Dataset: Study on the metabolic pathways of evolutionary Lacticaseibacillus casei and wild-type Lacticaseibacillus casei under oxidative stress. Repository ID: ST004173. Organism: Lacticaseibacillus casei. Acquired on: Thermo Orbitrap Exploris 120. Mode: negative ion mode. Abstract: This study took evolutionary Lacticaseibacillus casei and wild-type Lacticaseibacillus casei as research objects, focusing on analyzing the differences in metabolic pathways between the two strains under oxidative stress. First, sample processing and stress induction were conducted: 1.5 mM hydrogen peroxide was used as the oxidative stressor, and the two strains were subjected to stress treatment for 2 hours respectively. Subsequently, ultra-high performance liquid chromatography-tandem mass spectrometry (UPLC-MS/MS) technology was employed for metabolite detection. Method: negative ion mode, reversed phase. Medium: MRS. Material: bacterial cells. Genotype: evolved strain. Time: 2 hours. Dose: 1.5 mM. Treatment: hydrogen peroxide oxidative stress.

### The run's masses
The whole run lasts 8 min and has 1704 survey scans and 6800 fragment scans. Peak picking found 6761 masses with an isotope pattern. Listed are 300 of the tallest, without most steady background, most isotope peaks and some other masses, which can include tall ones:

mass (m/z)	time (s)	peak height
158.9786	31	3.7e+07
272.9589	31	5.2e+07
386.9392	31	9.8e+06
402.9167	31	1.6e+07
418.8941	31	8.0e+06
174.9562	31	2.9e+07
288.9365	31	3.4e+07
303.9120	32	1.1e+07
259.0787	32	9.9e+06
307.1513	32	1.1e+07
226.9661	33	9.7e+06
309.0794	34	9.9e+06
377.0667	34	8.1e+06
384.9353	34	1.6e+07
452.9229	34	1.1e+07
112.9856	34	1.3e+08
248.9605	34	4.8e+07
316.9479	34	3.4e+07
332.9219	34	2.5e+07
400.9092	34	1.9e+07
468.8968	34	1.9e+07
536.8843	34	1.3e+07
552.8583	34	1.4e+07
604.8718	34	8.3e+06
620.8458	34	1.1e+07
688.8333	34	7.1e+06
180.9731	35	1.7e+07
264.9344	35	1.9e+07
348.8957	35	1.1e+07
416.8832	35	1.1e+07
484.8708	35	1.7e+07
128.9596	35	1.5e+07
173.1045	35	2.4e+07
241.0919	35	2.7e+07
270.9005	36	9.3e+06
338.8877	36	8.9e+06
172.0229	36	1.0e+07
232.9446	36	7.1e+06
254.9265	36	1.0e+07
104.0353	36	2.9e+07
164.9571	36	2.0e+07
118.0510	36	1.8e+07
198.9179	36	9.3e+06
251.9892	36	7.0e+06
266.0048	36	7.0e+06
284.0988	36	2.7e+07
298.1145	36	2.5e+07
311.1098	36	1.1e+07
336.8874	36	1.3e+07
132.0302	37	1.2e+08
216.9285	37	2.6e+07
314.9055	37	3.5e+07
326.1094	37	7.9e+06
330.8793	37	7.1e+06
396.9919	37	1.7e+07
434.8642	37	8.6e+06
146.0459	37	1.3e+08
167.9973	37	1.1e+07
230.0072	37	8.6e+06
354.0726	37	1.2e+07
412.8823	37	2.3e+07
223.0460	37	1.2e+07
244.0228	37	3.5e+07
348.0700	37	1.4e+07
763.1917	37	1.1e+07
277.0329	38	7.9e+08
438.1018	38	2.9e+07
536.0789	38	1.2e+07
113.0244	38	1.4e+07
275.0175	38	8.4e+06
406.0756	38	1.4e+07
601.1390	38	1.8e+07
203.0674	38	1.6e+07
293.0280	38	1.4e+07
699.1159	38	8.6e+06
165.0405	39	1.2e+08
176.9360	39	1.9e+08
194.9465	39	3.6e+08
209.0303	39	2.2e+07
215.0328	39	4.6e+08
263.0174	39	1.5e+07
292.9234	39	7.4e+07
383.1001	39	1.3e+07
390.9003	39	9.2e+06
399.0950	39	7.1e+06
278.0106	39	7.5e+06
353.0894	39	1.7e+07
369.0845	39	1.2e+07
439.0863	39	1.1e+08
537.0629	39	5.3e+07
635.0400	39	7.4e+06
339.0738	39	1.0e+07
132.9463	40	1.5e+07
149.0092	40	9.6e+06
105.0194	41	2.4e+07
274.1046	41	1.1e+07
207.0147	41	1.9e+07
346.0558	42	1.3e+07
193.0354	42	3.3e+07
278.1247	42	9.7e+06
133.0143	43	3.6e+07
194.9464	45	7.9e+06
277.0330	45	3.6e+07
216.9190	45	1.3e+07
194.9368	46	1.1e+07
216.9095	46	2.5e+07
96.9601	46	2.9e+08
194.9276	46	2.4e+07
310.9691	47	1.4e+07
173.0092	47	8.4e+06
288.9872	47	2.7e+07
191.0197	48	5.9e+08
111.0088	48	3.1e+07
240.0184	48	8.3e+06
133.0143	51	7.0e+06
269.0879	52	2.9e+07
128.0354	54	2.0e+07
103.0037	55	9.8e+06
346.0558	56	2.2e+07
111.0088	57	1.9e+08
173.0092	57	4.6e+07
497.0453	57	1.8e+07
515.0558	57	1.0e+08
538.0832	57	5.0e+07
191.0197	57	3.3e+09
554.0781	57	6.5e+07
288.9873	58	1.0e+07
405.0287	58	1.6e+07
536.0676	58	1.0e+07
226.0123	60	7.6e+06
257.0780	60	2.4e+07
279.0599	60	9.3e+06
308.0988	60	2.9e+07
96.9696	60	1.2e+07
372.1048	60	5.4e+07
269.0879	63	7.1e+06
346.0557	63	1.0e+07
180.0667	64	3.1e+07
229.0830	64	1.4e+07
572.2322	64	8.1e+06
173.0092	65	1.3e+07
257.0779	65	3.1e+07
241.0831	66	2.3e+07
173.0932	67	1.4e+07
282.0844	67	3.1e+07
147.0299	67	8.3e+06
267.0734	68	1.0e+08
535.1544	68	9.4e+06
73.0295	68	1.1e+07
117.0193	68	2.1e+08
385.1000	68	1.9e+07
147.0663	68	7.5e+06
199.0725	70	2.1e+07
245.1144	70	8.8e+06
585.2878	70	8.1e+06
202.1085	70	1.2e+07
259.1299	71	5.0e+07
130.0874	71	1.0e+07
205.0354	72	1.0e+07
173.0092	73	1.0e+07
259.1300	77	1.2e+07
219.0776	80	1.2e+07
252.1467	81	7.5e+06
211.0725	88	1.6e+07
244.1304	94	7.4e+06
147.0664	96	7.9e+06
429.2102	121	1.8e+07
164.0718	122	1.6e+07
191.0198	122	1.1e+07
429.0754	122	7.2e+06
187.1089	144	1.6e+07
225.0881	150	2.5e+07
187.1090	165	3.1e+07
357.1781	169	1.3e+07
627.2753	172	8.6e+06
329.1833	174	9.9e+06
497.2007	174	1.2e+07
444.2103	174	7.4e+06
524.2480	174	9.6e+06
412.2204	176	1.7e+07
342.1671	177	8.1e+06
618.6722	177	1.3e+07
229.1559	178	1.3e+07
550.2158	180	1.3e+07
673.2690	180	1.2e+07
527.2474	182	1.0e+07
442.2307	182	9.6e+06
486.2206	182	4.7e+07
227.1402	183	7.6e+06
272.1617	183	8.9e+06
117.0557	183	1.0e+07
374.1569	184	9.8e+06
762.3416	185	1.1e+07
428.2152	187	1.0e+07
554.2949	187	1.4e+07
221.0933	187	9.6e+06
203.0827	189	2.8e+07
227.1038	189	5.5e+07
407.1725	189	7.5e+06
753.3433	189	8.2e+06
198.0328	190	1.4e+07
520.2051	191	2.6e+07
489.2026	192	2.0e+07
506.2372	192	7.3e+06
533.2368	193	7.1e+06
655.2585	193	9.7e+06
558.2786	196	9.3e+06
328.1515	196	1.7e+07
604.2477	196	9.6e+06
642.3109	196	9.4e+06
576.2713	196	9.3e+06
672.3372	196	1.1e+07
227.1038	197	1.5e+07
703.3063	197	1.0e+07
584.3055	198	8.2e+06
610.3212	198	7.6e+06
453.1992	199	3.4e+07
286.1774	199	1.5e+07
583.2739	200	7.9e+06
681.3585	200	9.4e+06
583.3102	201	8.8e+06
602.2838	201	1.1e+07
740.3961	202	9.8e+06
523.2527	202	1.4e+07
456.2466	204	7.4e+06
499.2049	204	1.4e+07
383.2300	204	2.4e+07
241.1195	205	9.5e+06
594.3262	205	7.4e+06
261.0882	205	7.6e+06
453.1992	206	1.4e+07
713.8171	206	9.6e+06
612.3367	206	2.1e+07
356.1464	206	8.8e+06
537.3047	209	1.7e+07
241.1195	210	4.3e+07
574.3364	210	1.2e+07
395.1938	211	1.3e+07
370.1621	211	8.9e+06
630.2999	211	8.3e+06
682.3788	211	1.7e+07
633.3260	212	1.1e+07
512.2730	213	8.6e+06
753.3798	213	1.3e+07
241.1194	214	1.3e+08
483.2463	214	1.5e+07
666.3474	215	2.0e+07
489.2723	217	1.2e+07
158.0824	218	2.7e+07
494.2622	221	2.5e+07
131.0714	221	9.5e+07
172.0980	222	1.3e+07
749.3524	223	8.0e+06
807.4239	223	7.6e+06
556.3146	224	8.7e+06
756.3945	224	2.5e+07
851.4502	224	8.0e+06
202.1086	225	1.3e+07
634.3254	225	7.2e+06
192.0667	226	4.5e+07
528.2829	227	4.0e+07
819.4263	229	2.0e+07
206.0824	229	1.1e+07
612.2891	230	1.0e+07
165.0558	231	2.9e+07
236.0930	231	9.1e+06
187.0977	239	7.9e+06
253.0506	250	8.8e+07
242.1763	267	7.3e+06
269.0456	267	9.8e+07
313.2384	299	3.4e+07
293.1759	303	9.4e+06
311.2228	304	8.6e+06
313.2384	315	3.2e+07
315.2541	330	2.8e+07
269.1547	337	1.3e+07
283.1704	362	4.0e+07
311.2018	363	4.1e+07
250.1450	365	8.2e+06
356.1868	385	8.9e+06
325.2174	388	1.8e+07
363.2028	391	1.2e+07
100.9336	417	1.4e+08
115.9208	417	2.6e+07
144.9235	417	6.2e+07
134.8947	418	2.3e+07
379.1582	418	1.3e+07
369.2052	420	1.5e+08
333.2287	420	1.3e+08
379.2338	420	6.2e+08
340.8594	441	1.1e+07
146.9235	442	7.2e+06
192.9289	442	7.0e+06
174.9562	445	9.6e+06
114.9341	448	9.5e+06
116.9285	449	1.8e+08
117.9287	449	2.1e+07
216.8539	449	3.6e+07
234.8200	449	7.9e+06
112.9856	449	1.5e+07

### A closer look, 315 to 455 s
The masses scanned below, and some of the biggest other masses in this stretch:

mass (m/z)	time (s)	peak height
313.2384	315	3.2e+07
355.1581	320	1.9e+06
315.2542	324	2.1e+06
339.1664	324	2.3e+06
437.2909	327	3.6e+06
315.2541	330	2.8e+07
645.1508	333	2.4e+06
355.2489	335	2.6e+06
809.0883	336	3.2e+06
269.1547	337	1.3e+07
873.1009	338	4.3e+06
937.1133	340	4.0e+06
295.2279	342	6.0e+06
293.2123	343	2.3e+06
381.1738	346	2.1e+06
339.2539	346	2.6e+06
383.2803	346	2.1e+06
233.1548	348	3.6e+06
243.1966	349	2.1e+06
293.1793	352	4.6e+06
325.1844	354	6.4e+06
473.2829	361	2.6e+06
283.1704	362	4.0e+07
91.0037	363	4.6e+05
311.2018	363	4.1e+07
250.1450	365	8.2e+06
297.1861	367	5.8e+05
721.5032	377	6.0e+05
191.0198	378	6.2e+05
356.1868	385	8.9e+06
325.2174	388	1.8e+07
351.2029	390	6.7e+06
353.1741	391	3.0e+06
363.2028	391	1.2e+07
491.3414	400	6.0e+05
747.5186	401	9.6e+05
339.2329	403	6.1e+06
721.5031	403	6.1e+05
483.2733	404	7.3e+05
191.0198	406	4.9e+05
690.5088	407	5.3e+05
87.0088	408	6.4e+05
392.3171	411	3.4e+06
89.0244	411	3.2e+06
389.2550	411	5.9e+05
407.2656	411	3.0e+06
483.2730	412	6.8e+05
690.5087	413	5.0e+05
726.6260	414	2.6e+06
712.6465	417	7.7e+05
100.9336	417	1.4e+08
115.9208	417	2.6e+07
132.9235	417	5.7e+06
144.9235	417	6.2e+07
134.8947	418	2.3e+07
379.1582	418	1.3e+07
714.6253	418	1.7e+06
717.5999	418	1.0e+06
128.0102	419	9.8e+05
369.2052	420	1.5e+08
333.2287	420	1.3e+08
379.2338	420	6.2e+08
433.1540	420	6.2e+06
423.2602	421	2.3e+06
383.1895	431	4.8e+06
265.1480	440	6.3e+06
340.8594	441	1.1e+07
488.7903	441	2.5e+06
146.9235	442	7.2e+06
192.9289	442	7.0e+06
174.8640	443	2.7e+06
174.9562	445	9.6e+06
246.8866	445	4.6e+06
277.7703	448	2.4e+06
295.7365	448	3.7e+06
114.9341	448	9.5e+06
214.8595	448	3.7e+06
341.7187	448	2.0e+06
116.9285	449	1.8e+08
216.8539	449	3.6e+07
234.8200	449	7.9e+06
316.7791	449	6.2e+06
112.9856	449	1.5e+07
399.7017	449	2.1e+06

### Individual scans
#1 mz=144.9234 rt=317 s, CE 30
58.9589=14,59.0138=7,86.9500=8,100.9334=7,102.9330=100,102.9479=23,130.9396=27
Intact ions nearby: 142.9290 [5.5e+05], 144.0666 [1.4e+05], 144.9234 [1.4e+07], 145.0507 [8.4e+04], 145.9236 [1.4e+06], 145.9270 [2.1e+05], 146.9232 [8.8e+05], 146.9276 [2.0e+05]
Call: Reads as inorganic or metal-containing ion. Estimated probability 0.80.

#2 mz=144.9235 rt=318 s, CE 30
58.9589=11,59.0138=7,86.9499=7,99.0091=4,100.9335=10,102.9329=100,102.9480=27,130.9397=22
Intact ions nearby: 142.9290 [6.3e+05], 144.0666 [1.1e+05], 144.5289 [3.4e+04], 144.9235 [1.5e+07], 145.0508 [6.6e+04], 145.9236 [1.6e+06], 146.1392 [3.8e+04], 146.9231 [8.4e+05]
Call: Reads as inorganic or metal-containing ion. Estimated probability 0.80.

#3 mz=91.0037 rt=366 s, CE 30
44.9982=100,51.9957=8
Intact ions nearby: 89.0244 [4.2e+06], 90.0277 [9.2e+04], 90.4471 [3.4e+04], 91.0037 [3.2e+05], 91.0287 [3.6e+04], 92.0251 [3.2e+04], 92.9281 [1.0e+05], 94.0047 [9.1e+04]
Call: The ion is C2H3O4-. This scan alone may not settle the call. Estimated probability 0.94.
Peaks: 44.9982 CHO2- loss of CH2O2

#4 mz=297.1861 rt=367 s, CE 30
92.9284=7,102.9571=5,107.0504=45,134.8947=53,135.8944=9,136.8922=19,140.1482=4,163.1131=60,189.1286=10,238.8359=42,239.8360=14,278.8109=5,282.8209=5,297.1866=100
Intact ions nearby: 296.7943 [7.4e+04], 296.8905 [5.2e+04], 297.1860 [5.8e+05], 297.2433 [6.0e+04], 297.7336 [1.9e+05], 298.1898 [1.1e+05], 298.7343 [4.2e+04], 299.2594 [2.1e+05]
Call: C20H25O2-; most likely C20H26O2 as [M-H]-. No structure assigned.

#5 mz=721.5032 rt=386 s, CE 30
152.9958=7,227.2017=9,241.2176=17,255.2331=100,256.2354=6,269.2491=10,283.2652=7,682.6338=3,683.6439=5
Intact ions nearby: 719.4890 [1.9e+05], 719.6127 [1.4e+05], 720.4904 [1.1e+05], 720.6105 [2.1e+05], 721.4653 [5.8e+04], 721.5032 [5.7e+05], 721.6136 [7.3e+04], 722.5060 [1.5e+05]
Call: Fragments are those of a phosphatidylglycerol (or its isomer BMP). Mass fits PG 16:0_16:0, C38H75O10P, as [M-H]-. The spectrum gives chain length, not branching or attachment site.
Peaks: 283.2652 C18H35O2- | 269.2491 C17H33O2- | 255.2331 C16H31O2- | 241.2176 C15H29O2- | 227.2017 C14H27O2- | 152.9958 C3H6O5P-

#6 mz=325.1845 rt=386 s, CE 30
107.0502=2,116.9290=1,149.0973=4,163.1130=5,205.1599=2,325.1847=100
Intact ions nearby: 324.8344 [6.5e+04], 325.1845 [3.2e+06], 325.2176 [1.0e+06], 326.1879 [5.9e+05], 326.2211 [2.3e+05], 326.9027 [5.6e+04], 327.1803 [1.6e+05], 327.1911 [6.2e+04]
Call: C18H29O3S-; most likely C18H30O3S as [M-H]-. No structure assigned. Estimated probability 0.85.
Peaks: 325.1847 C18H29O3S- (precursor) | 205.1599 C14H21O- loss of C4H8O2S | 163.1130 C11H15O- loss of C7H14O2S | 149.0973 C10H13O- loss of C8H16O2S | 107.0502 C7H7O-

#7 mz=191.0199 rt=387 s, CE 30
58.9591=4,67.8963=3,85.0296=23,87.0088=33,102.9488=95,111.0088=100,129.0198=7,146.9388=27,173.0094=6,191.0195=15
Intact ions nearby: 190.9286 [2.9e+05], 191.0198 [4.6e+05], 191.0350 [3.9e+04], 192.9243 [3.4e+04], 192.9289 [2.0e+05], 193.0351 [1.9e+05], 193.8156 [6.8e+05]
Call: Citric acid, C6H8O7, [M-H]-, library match (level 2). SMILES O=C(O)CC(O)(CC(=O)O)C(=O)O Stereochemistry is not determined.
Peaks: 191.0195 C6H7O7- (precursor) | 173.0094 C6H5O6- loss of H2O | 129.0198 C5H5O4- loss of CH2O3 | 111.0088 C5H3O3- loss of CH4O4 | 87.0088 C3H3O3- loss of C3H4O4 | 85.0296 C4H5O2- loss of C2H2O5

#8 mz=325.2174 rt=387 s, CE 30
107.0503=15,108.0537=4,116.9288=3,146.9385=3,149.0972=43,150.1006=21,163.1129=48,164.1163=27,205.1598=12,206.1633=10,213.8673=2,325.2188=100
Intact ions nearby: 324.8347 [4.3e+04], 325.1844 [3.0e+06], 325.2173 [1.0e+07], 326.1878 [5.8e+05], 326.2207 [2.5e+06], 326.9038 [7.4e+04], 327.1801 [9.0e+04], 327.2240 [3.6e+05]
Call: C22H29O2-; most likely C22H30O2 as [M-H]-. No structure assigned. Estimated probability 0.98. Likely class: Benzene and substituted derivatives.
Chance of each structure for C22H30O2 [M-H]-: Cc1cc(Cc2cc(C)cc(C(C)(C)C)c2O)c(O)c(C(C)C)c1 17% | 2,4-ditert-butyl-6-[(2-hydroxy-5-methylphenyl)methyl]phenol, Cc1ccc(O)c(Cc2cc(C(C)(C)C)cc(C(C)(C)C)c2O)c1 5% | 2,6-ditert-butyl-4-[(2-hydroxy-5-methylphenyl)methyl]phenol, Cc1ccc(O)c(Cc2cc(C(C)(C)C)c(O)c(C(C)(C)C)c2)c1 3% | none of these 75%
Peaks: 325.2188 C22H29O2- (precursor) | 205.1598 C14H21O- loss of C8H8O | 163.1129 C11H15O- loss of C11H14O | 149.0972 C10H13O- loss of C12H16O | 107.0503 C7H7O-

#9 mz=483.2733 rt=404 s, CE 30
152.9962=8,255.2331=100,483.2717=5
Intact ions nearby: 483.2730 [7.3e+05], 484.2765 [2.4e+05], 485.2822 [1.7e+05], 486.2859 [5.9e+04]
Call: lysophosphatidylglycerol; LPG 16:0; C22H45O9P; [M-H]-.
Peaks: 483.2717 C22H44O9P- (precursor) | 255.2331 C16H31O2- | 152.9962 C3H6O5P-

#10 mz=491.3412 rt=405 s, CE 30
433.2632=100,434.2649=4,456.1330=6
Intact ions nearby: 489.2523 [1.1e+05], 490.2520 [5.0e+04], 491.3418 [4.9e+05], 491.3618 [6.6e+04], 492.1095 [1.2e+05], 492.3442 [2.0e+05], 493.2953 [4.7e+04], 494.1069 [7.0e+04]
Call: Ranked ion formulas (unconfirmed): C26H51O6S-, score 0.12.

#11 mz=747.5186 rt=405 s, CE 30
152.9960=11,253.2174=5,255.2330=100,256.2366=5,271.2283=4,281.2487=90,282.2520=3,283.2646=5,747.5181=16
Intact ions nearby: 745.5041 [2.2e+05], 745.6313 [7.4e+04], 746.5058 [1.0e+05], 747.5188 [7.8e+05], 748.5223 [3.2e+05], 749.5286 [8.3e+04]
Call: Level 3: PG 16:0_18:1 | C40H77O10P | [M-H]-.
Peaks: 747.5181 C40H76O10P- (precursor) | 283.2646 C18H35O2- | 281.2487 C18H33O2- | 271.2283 C16H31O3- | 255.2330 C16H31O2- | 253.2174 C16H29O2- | 152.9960 C3H6O5P-

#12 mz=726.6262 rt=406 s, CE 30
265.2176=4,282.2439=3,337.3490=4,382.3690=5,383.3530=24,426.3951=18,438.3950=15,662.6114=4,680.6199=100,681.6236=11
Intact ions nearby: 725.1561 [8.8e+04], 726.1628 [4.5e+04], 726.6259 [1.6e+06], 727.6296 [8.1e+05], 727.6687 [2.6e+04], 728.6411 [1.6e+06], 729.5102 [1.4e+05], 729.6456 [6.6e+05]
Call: The ion is C43H84NO7-. Estimated probability 1.00. Likely class: Sphingolipids.
Peaks: 680.6199 C42H82NO5- loss of CH2O2 | 438.3950 C27H52NO3- | 426.3951 C26H52NO3- | 383.3530 C24H47O3- | 382.3690 C24H48NO2- | 265.2176 C17H29O2-

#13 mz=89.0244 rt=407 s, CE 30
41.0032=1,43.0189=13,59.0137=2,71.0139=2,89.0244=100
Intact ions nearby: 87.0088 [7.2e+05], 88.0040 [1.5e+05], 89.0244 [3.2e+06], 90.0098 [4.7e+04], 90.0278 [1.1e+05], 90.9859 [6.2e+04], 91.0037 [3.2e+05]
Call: The ion is C3H5O3-. Estimated probability 1.00.
Peaks: 89.0244 C3H5O3- (precursor) | 71.0139 C3H3O2- loss of H2O | 59.0137 C2H3O2- loss of CH2O | 43.0189 C2H3O- loss of CH2O2 | 41.0032 C2HO- loss of CH4O2

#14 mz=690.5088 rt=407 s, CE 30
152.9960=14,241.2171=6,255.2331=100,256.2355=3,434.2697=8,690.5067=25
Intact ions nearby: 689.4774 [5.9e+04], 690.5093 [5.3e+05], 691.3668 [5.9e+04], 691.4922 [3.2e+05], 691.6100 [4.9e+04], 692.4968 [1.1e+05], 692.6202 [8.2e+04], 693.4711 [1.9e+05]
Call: The ion is C37H73NO8P-. Estimated probability 1.00. Likely class: Glycerophospholipids.
Peaks: 690.5067 C37H73NO8P- (precursor) | 255.2331 C16H31O2- | 241.2171 C15H29O2- | 152.9960 C3H6O5P-

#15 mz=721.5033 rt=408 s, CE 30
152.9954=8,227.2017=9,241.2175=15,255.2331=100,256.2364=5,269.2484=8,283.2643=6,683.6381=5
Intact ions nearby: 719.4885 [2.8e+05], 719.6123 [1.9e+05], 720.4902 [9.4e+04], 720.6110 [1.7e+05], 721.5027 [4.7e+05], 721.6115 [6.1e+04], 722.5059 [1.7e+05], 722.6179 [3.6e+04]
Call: [M-H]- of PG 16:0_16:0, C38H75O10P (rule-based lipid annotation).
Peaks: 283.2643 C18H35O2- | 269.2484 C17H33O2- | 255.2331 C16H31O2- | 241.2175 C15H29O2- | 227.2017 C14H27O2- | 152.9954 C3H6O5P-

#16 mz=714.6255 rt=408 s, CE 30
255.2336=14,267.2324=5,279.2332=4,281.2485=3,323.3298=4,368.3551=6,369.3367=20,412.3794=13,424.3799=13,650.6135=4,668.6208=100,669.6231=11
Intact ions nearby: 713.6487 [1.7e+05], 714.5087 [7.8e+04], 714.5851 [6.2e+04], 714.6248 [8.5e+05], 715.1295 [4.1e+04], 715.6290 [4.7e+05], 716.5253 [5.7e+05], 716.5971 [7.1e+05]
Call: The ion is C42H84NO7-. Estimated probability 1.00. Likely class: Sphingolipids.
Peaks: 668.6208 C41H82NO5- loss of CH2O2 | 424.3799 C26H50NO3- | 412.3794 C25H50NO3- | 369.3367 C23H45O3- | 267.2324 C17H31O2- | 255.2336 C16H31O2-

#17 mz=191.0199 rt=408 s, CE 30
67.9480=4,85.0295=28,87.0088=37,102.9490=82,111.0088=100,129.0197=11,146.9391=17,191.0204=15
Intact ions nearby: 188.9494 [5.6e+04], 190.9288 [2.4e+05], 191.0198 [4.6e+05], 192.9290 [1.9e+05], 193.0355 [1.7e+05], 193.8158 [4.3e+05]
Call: [M-H]- of Citric acid (C6H8O7); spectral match. C(O)(CC(=O)O)(CC(=O)O)C(=O)O.
Peaks: 191.0204 C6H7O7- (precursor) | 129.0197 C5H5O4- loss of CH2O3 | 111.0088 C5H3O3- loss of CH4O4 | 87.0088 C3H3O3- loss of C3H4O4 | 85.0295 C4H5O2- loss of C2H2O5

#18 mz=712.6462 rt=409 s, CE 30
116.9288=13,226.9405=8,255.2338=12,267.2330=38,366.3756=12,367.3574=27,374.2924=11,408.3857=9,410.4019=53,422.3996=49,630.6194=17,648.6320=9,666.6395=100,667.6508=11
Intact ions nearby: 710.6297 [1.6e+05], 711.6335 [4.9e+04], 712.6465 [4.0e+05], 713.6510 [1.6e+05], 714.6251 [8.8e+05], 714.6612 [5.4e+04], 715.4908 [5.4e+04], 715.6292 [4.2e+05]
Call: The ion is C43H86NO6-. Estimated probability 1.00. Likely class: Sphingolipids.
Peaks: 666.6395 C42H84NO4- loss of CH2O2 | 648.6320 C42H82NO3- loss of CH2O2 + H2O | 630.6194 C42H80NO2- | 422.3996 C27H52NO2- | 408.3857 C26H50NO2- | 374.2924 C20H40NO5- | 367.3574 C24H47O2- | 267.2330 C17H31O2- | 255.2338 C16H31O2-

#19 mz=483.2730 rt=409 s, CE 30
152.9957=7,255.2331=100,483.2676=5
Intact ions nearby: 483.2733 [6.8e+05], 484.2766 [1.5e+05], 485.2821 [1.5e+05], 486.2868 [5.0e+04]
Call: Lipid: LPG 16:0 (C22H45O9P, [M-H]-). Branching and the place of the chain on the backbone are not determined.
Peaks: 483.2676 C22H44O9P- (precursor) | 255.2331 C16H31O2- | 152.9957 C3H6O5P-

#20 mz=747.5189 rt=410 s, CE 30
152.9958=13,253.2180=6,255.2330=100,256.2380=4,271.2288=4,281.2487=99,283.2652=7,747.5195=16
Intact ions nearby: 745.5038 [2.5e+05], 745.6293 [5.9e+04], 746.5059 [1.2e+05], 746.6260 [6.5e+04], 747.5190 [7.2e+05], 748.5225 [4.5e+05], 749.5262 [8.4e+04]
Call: Level 3: PG 16:0_18:1 | C40H77O10P | [M-H]-. Double-bond positions are not determined.
Peaks: 747.5195 C40H76O10P- (precursor) | 283.2652 C18H35O2- | 281.2487 C18H33O2- | 255.2330 C16H31O2- | 253.2180 C16H29O2- | 152.9958 C3H6O5P-

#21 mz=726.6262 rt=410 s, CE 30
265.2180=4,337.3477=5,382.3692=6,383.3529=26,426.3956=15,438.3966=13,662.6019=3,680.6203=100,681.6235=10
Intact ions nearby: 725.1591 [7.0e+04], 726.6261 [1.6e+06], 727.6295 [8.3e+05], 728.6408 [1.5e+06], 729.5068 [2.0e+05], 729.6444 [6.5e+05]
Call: The ion is C43H84NO7-. Estimated probability 1.00.
Peaks: 680.6203 C42H82NO5- loss of CH2O2 | 438.3966 C27H52NO3- | 426.3956 C26H52NO3- | 383.3529 C24H47O3- | 382.3692 C24H48NO2- | 337.3477 C23H45O- | 265.2180 C17H29O2-

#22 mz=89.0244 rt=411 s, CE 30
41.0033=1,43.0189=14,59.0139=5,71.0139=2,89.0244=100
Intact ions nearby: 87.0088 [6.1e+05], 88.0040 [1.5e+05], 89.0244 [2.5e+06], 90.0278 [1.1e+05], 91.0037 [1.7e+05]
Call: The ion is C3H5O3-. Estimated probability 1.00.
Peaks: 89.0244 C3H5O3- (precursor) | 71.0139 C3H3O2- loss of H2O | 59.0139 C2H3O2- loss of CH2O | 43.0189 C2H3O- loss of CH2O2 | 41.0033 C2HO- loss of CH4O2

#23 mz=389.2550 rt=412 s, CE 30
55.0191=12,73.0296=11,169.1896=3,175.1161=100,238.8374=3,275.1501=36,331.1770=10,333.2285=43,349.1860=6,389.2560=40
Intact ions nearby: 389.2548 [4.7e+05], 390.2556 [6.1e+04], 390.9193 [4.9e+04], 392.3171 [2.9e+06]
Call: Fragments with one fitting formula: 73.0296 C3H5O2-, 55.0191 C3H3O-. Ranked ion formulas (unconfirmed): C21H41O2S2-, score 0.09.

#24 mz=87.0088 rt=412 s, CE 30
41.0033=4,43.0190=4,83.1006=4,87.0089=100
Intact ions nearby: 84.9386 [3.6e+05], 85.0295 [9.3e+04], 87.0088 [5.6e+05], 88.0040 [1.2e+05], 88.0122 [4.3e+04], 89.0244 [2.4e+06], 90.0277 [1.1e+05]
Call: The ion is C3H3O3-. Estimated probability 1.00.
Peaks: 87.0089 C3H3O3- (precursor) | 43.0190 C2H3O- loss of CO2 | 41.0033 C2HO- loss of CH2O2

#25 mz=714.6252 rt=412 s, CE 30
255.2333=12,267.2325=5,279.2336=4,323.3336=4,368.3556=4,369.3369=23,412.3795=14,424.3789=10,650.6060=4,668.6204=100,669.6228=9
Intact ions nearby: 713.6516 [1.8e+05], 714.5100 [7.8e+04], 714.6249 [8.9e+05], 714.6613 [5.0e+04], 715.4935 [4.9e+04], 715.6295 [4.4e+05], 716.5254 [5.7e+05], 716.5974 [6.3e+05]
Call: The ion is C42H84NO7-. Estimated probability 1.00. Likely class: Sphingolipids.
Peaks: 668.6204 C41H82NO5- loss of CH2O2 | 424.3789 C26H50NO3- | 412.3795 C25H50NO3- | 369.3369 C23H45O3- | 279.2336 C18H31O2- | 267.2325 C17H31O2- | 255.2333 C16H31O2-

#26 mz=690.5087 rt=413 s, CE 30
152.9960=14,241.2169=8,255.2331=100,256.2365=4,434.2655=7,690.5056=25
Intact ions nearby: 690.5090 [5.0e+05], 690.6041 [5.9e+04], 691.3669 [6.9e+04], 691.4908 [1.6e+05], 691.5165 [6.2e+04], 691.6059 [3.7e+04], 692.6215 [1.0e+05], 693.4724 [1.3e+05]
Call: The ion is C37H73NO8P-. Estimated probability 1.00.
Peaks: 690.5056 C37H73NO8P- (precursor) | 255.2331 C16H31O2- | 241.2169 C15H29O2- | 152.9960 C3H6O5P-

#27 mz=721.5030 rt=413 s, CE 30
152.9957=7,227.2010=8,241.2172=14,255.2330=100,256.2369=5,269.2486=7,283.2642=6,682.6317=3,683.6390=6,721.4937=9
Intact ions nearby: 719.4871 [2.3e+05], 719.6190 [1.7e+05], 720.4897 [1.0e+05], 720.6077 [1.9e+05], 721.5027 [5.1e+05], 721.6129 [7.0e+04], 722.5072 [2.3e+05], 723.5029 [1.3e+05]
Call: The fragments point to phosphatidylglycerol (or its isomer BMP): PG 16:0_16:0, C38H75O10P, [M-H]-. The spectrum gives chain length, not branching or attachment site.
Peaks: 283.2642 C18H35O2- | 269.2486 C17H33O2- | 255.2330 C16H31O2- | 241.2172 C15H29O2- | 227.2010 C14H27O2- | 152.9957 C3H6O5P-

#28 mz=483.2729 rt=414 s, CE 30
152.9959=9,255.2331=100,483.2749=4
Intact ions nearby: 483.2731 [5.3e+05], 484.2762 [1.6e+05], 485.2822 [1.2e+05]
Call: Lipid: LPG 16:0 (C22H45O9P, [M-H]-).
Peaks: 483.2749 C22H44O9P- (precursor) | 255.2331 C16H31O2- | 152.9959 C3H6O5P-

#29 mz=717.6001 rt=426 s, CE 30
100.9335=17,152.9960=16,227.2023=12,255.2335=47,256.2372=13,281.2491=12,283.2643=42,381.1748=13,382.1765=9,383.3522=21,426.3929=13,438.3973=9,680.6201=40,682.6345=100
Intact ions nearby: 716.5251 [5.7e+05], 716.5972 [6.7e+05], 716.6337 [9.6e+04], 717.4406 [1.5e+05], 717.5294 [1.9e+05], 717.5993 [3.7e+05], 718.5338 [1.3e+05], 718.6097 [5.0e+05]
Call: Ion formula probably C42H83ClNO5-. The selected precursor is its M+1 isotope peak. Estimated probability 0.76. The spectrum may be mixed.

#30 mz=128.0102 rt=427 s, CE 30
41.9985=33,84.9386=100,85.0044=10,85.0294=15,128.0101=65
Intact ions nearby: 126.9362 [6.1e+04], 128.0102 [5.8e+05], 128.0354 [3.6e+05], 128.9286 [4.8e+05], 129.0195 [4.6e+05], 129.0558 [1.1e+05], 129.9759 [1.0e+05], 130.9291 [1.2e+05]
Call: The ion is C3H2N3O3-.

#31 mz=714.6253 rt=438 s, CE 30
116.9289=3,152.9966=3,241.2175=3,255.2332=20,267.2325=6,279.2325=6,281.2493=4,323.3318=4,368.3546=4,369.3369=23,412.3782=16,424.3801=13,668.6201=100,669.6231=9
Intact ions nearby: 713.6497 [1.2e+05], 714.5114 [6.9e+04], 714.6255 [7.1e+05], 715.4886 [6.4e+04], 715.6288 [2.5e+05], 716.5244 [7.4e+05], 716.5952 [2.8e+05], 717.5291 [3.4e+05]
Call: The ion is C42H84NO7-. Estimated probability 1.00. Likely class: Sphingolipids.
Peaks: 668.6201 C41H82NO5- loss of CH2O2 | 424.3801 C26H50NO3- | 369.3369 C23H45O3- | 323.3318 C22H43O- | 279.2325 C18H31O2- | 267.2325 C17H31O2- | 255.2332 C16H31O2-

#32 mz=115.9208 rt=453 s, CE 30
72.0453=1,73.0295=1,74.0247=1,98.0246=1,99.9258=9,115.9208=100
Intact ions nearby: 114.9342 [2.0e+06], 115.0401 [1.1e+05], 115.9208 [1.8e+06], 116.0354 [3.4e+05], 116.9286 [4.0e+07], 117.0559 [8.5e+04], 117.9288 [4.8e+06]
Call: Reads as inorganic or metal-containing ion. This scan alone may not settle the call. Estimated probability 0.77.

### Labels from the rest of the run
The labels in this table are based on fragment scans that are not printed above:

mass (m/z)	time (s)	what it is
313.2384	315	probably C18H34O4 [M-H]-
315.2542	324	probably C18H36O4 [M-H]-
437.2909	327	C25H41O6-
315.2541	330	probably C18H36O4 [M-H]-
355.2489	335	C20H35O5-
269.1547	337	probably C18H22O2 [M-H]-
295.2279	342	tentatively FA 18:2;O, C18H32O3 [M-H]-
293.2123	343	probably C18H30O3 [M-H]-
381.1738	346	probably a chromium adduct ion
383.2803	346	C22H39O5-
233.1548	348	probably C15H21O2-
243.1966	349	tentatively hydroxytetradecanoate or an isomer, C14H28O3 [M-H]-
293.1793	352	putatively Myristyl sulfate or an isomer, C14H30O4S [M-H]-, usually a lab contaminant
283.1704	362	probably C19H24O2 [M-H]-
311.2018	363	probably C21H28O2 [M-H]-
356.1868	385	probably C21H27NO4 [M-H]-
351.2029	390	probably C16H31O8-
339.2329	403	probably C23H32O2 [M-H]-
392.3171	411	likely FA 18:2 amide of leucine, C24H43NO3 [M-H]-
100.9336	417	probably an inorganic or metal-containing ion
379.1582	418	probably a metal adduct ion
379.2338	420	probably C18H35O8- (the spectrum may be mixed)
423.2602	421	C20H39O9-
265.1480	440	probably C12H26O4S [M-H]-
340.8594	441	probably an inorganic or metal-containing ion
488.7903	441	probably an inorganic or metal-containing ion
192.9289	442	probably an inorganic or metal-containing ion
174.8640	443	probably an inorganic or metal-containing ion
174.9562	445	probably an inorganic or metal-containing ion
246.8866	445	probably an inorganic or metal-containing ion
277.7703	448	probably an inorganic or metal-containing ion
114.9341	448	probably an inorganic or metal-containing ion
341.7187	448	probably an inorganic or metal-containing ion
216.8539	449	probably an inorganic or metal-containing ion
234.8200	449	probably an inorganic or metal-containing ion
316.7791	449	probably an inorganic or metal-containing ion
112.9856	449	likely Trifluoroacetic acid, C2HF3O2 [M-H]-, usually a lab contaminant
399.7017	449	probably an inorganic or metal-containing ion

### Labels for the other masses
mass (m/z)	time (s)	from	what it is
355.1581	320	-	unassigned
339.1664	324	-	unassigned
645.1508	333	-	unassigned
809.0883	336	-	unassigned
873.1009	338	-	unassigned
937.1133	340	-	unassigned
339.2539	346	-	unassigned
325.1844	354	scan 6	probably C18H30O3S [M-H]-
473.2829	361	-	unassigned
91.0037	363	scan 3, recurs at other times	probably C2H3O4- (perhaps background, or a peak's tail)
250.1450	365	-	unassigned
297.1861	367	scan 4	probably C20H26O2 [M-H]-
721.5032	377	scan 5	PG 16:0_16:0 or its isomer BMP, C38H75O10P [M-H]-
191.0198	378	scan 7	putatively Citric acid, C6H8O7 [M-H]-
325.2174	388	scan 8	probably C22H30O2 [M-H]-
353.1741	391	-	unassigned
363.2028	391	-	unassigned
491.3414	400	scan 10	unassigned
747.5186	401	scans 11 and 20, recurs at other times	PG 16:0_18:1 or its isomer BMP, C40H77O10P [M-H]- (perhaps background, or a peak's tail)
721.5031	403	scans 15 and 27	PG 16:0_16:0 or its isomer BMP, C38H75O10P [M-H]-
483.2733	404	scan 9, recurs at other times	LPG 16:0, C22H45O9P [M-H]- (perhaps background, or a peak's tail)
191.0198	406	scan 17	putatively Citric acid, C6H8O7 [M-H]-
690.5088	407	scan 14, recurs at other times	C37H73NO8P- (perhaps background, or a peak's tail)
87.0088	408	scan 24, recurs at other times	C3H3O3- (perhaps background, or a peak's tail)
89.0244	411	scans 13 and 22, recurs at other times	C3H5O3- (perhaps background, or a peak's tail)
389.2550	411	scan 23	unassigned
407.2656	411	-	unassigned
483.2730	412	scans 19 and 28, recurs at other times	LPG 16:0, C22H45O9P [M-H]- (perhaps background, or a peak's tail)
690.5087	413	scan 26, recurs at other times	C37H73NO8P- (perhaps background, or a peak's tail)
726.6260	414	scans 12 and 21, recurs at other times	C43H84NO7- (perhaps background, or a peak's tail)
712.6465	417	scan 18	C43H86NO6-
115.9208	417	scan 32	probably an inorganic or metal-containing ion
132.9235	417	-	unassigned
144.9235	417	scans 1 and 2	probably an inorganic or metal-containing ion
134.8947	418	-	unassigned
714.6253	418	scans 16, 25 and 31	C42H84NO7-
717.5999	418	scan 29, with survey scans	probably an isotope peak of 716.5968
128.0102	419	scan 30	probably C3H2N3O3-
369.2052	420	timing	probably [M+Cl]- of the molecule that gives 379.2338 (C17H34O6)
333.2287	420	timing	probably [M-H]- of the molecule that gives 379.2338 (C17H34O6)
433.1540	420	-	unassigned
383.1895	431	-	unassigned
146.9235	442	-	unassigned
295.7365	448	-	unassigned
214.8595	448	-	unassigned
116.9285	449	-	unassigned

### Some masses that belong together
- At 420 s, 3 masses probably come from one molecule, C17H34O6: 379.2338 [M+HCOO]-, 333.2287 [M-H]- and 369.2052 [M+Cl]-.